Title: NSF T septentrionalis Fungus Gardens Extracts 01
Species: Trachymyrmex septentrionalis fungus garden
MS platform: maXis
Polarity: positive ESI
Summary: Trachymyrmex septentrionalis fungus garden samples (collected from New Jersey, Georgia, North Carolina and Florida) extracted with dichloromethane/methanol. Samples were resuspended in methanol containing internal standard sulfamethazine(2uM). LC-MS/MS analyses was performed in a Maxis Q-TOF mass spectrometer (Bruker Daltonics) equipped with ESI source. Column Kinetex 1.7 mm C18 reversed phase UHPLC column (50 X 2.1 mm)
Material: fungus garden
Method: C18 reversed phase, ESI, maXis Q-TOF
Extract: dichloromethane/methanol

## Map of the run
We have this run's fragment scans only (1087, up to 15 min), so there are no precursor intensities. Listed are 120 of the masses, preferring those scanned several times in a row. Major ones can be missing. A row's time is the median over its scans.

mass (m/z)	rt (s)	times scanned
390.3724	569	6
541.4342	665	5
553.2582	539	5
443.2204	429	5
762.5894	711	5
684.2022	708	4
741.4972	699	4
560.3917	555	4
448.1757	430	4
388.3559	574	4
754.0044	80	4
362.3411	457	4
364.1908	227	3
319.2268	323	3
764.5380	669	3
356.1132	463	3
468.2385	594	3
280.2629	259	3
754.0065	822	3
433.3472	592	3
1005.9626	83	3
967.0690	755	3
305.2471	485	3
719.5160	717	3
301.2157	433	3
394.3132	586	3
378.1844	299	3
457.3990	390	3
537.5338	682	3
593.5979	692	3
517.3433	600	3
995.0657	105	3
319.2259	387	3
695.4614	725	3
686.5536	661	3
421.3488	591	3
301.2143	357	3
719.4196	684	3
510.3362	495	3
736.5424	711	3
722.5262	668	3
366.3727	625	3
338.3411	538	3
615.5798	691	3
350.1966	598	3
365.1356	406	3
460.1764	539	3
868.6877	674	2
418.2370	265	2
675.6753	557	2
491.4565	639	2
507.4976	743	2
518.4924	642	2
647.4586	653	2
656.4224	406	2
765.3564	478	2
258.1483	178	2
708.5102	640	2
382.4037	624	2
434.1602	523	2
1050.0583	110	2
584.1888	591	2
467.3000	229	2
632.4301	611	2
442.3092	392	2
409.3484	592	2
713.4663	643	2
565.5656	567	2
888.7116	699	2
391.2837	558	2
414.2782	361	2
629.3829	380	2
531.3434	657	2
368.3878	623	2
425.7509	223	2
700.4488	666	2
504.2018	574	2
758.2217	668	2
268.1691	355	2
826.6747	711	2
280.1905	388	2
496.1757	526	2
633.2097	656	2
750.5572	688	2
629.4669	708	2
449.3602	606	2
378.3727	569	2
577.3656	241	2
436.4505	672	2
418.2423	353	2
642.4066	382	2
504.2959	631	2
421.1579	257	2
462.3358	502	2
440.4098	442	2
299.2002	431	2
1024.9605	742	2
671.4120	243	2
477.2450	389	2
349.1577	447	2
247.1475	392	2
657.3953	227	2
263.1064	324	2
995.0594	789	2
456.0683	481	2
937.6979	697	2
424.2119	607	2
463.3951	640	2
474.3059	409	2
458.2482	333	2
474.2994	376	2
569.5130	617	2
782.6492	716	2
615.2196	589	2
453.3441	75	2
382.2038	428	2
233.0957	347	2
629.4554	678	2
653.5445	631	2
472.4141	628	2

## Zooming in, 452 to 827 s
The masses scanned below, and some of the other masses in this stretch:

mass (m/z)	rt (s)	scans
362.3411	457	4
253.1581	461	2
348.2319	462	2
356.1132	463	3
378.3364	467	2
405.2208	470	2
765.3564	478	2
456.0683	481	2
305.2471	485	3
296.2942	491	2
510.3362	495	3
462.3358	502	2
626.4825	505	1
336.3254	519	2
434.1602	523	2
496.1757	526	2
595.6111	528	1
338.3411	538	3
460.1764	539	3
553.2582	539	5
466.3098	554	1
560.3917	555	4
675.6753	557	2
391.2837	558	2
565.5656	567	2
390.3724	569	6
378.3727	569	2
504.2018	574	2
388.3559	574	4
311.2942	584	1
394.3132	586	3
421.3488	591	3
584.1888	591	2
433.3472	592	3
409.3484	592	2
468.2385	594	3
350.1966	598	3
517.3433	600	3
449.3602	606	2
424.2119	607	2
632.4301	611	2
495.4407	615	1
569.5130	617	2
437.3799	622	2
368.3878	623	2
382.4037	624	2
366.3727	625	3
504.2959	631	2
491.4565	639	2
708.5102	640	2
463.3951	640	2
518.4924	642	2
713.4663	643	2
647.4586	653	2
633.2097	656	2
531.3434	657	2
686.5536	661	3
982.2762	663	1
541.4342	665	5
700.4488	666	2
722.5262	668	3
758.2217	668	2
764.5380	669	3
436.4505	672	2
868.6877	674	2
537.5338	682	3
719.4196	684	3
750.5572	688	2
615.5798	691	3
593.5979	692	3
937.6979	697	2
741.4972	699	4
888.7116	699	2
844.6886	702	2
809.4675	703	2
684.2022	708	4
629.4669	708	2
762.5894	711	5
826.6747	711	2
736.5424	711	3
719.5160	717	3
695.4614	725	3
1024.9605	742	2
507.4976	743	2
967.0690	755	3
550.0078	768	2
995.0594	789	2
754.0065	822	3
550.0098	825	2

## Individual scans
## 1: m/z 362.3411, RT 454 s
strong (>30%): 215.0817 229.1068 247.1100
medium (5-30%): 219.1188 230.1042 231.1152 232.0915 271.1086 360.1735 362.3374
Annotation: Tentative composition C24H44NO+. Some main peaks are unassigned, so the spectrum may be mixed.

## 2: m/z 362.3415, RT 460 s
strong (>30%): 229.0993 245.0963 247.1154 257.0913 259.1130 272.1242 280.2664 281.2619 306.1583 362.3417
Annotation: Tentative composition C24H44NO+. Some main peaks are unassigned, so the spectrum may be mixed.

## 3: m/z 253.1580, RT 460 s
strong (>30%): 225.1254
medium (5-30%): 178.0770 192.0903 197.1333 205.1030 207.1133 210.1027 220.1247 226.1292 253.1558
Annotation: Tentative composition C18H21O+. A better scan would help confirm this.

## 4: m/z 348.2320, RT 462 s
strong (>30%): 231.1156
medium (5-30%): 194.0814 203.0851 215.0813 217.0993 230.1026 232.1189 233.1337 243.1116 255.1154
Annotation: Tentative composition C24H30NO+. Confidence 0.66.
Annotated peaks: 231.1156 C18H15+; 203.0851 C16H11+

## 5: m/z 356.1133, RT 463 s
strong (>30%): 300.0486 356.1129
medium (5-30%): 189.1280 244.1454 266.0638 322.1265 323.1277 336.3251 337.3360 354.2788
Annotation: Tentative composition C20H22NOS2+. A better scan would help confirm this.

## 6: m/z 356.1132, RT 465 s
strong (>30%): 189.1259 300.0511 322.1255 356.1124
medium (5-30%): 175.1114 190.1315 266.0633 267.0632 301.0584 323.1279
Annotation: Precursor loses H2S to 322.1255, C4H8 to 300.0511.

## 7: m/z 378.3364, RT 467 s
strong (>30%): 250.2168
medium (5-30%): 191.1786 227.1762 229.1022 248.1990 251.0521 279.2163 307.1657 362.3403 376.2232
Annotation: Tentative composition C24H44NO2+. Some main peaks are unassigned, so the spectrum may be mixed.

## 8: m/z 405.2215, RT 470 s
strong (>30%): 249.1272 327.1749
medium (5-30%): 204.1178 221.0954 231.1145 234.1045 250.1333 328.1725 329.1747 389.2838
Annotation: Tentative composition C30H29O+. A better scan would help confirm this. Confidence 0.73.
Annotated peaks: 327.1749 C24H23O+ (loss of C6H6); 249.1272 C18H17O+; 221.0954 C16H13O+

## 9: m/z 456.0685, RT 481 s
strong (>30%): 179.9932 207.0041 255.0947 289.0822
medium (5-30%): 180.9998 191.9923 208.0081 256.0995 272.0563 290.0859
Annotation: Ranked ion formulas (unconfirmed): C21H18N3O5S2+ 0.12.

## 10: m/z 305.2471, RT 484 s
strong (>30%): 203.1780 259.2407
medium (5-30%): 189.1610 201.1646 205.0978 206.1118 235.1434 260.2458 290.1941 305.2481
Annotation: Composition C20H33O2+; not identified further.

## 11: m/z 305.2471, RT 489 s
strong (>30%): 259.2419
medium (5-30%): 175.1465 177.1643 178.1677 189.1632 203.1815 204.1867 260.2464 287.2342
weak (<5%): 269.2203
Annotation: C20H33O2+; most likely C20H32O2 as [M+H]+. No structure assigned. A better scan would help confirm this. Confidence 0.89.
Chance of each structure for C20H32O2 [M+H]+: 8(14)-Abietenic acid, CC(C)C1C=C2CCC3C(C)(C(=O)O)CCCC3(C)C2CC1, p=33%; 8-Abietenic acid, CC(C)C1CCC2=C(CCC3C(C)(C(=O)O)CCCC23C)C1, p=4%; CCC1(C)C=C2CCC3C(C)(C(=O)O)CCCC3(C)C2CC1, p=3%; none of these, p=60%
Annotated peaks: 259.2419 C19H31+ (loss of CH2O2); 189.1632 C14H21+; 177.1643 C13H21+

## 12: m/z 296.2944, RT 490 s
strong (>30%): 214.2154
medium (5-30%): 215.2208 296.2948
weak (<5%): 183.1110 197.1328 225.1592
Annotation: C19H38NO+; most likely C19H37NO as [M+H]+. No structure assigned. A better scan would help confirm this. Confidence 0.75.
Annotated peaks: 296.2948 C19H38NO+ precursor; 214.2154 C13H28NO+ (loss of C6H10)

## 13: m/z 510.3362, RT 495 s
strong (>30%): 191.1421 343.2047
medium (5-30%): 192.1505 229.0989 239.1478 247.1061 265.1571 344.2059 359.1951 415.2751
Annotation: C35H44NO2+; most likely C35H40O2 as [M+NH4]+. No structure assigned. A better scan would help confirm this. Confidence 0.79.
Annotated peaks: 343.2047 C25H27O+; 192.1505 C13H20O+•; 191.1421 C13H19O+

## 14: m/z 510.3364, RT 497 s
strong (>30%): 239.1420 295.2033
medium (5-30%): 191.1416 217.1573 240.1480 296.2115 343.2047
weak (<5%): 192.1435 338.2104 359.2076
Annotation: C35H44NO2+; most likely C35H40O2 as [M+NH4]+. No structure assigned. A better scan would help confirm this. Confidence 0.79.
Annotated peaks: 343.2047 C25H27O+; 239.1420 C17H19O+

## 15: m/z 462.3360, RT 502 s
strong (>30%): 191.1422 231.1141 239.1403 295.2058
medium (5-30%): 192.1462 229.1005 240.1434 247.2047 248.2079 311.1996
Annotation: C31H44NO2+; most likely C31H40O2 as [M+NH4]+. No structure assigned. A better scan would help confirm this. Confidence 0.80.
Annotated peaks: 311.1996 C21H27O2+; 295.2058 C21H27O+; 247.2047 C17H27O+; 229.1005 C18H13+; 191.1422 C13H19O+

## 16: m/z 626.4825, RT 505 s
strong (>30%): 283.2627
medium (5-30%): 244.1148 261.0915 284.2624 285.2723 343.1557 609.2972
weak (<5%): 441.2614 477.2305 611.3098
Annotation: Tentative composition C32H68NO10+. Confidence 0.54.
Annotated peaks: 283.2627 C18H35O2+

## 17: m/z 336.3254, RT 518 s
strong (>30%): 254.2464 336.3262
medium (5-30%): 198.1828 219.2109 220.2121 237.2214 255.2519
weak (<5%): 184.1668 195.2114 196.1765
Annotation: Composition C22H42NO+; not identified further. A better scan would help confirm this. Confidence 0.91.
Annotated peaks: 336.3262 C22H42NO+ precursor; 254.2464 C16H32NO+ (loss of C6H10); 237.2214 C16H29O+ (loss of C6H13N); 219.2109 C16H27+; 195.2114 C14H27+

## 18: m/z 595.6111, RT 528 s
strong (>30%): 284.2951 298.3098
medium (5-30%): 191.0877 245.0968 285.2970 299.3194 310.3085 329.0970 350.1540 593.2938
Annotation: The ion at 298.3098 would be the monomer if this is a proton-bound dimer. Ranked ion formulas (unconfirmed): C38H79N2O2+ 0.17.

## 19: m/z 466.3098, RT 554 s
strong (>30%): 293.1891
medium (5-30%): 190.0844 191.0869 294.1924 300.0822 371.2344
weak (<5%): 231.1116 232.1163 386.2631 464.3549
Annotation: Ranked ion formulas (unconfirmed): C25H44N3O3S+ 0.10.

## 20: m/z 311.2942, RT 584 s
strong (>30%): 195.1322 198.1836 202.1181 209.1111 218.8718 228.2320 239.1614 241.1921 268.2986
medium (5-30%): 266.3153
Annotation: Tentative composition C20H39O2+. Some main peaks are unassigned, so the spectrum may be mixed.

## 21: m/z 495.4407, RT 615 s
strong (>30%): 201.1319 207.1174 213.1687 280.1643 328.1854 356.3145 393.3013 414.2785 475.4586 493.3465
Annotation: Tentative composition C31H59O4+. Another ion of the same compound would help confirm this. Some main peaks are unassigned, so the spectrum may be mixed.

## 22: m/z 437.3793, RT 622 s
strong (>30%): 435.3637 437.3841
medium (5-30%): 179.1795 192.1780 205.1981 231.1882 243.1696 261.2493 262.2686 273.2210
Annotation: Ranked ion formulas (unconfirmed): C31H49O+ 0.17.

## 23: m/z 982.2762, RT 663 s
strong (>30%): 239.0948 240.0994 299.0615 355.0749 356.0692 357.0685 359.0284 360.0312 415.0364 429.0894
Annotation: Likely siloxane background ion. Confidence 0.95.

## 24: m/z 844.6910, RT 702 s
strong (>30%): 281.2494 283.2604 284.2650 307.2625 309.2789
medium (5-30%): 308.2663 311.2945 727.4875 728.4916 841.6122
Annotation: Tentative composition C48H94NO10+. A better scan would help confirm this.

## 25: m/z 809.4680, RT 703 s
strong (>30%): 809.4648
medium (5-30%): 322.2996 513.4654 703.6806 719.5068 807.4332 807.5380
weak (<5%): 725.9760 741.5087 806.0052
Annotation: Tentative composition C41H70NaO14+. A better scan would help confirm this.

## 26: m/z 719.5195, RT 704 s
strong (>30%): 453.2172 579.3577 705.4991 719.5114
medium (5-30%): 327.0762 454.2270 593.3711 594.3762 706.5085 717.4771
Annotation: Composition C39H76O9P+; not identified further. A better scan would help confirm this. Some main peaks are unassigned, so the spectrum may be mixed.

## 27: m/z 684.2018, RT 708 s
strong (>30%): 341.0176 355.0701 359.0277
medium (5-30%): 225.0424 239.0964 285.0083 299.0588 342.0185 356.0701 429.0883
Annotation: Likely siloxane background ion. Confidence 0.95.

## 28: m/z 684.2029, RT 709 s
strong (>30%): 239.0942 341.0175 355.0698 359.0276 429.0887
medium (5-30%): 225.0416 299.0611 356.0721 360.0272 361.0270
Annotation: Likely siloxane background ion. Confidence 0.95.

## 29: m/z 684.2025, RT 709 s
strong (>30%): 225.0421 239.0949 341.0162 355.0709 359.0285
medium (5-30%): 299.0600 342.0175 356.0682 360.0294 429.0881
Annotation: Likely siloxane background ion. Confidence 0.95.

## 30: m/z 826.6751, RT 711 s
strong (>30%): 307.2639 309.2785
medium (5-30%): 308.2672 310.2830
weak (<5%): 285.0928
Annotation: Tentative composition C48H92NO9+. Another ion of the same compound would help confirm this. Confidence 0.61.
Annotated peaks: 309.2785 C20H37O2+; 307.2639 C20H35O2+

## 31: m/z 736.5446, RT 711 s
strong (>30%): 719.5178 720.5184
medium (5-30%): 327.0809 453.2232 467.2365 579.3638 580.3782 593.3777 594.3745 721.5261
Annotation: Ranked ion formulas (unconfirmed): C41H74N3O8+ 0.38. Precursor loses NH3 to 719.5178.

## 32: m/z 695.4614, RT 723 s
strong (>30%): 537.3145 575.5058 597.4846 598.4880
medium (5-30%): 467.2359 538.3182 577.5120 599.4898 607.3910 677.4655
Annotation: C37H69NaO8P+; most likely C37H69O8P as [M+Na]+. No structure assigned.

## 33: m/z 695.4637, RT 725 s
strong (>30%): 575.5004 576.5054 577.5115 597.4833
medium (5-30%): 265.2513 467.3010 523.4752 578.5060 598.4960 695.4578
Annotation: A weak lead: PA 36:5, C39H67O8P, [M+H]+.

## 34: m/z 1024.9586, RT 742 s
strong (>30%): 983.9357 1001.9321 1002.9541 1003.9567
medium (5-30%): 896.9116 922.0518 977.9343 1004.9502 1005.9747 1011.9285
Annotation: Precursor loses HF to 1004.9502.

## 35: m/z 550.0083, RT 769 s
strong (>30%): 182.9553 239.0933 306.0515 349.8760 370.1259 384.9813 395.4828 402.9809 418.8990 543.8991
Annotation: Likely inorganic or metal-containing ion. Confidence 0.65.

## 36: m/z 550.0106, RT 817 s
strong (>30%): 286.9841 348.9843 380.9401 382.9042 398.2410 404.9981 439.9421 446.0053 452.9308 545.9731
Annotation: Likely inorganic or metal-containing ion. Confidence 0.65.

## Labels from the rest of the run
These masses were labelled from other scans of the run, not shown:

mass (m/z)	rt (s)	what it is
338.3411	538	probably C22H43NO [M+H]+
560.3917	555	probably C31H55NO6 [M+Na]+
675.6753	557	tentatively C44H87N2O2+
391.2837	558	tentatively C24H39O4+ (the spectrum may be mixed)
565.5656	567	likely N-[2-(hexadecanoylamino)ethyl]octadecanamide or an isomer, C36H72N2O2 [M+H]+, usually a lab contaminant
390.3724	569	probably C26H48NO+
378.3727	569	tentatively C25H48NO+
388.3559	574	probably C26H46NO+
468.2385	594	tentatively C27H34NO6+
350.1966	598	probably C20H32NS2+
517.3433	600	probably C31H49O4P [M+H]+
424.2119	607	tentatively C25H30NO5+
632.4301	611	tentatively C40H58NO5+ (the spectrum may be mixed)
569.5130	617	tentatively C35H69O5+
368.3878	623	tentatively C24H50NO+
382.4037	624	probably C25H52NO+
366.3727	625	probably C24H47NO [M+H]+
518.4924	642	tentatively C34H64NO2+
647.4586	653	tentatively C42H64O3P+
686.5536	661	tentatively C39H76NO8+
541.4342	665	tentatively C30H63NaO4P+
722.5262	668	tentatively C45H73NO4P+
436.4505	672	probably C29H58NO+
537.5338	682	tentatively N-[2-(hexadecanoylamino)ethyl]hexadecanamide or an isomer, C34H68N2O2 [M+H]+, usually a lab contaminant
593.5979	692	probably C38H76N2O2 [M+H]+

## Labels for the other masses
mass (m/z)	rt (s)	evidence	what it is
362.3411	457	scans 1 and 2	tentatively C24H44NO+ (the spectrum may be mixed)
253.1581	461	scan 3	tentatively C18H21O+
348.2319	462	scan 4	tentatively C24H30NO+
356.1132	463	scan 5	tentatively C20H22NOS2+
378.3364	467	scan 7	tentatively C24H44NO2+ (the spectrum may be mixed)
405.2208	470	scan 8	tentatively C30H29O+
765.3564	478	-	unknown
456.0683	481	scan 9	unknown
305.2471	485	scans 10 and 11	probably C20H32O2 [M+H]+
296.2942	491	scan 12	probably C19H37NO [M+H]+
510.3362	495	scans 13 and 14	probably C35H40O2 [M+NH4]+
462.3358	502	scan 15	probably C31H40O2 [M+NH4]+
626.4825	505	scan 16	tentatively C32H68NO10+
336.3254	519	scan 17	probably C22H42NO+
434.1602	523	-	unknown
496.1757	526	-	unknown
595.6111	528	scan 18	unknown
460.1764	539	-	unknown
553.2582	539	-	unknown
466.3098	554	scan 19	unknown
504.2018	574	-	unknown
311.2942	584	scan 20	tentatively C20H39O2+ (the spectrum may be mixed)
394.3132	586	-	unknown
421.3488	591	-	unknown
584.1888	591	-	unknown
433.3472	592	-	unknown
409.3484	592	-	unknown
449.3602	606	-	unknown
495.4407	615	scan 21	tentatively C31H59O4+ (the spectrum may be mixed)
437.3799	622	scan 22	unknown
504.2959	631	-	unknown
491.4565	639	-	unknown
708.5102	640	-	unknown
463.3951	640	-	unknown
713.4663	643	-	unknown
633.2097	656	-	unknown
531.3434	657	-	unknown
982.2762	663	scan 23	probably a siloxane background ion
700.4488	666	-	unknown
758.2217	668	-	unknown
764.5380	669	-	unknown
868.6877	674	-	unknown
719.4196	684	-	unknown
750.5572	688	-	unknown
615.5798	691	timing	probably [M+Na]+ of the molecule that gives 593.5979 (C38H76N2O2)
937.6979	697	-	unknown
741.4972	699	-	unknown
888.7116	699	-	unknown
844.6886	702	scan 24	tentatively C48H94NO10+
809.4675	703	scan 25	tentatively C41H70NaO14+
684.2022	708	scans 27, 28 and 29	probably a siloxane background ion
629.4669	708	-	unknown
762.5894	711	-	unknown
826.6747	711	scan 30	tentatively C48H92NO9+
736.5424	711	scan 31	unknown
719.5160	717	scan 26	probably C39H76O9P+ (the spectrum may be mixed)
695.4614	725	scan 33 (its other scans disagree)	tentatively PA 36:5, C39H67O8P [M+H]+
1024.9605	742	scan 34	unknown
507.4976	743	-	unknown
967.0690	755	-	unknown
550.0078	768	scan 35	probably an inorganic or metal-containing ion
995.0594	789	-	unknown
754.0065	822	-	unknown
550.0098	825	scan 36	probably an inorganic or metal-containing ion

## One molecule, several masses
- At 692 s, 2 masses probably come from one molecule, C38H76N2O2: 593.5979 [M+H]+ and 615.5798 [M+Na]+.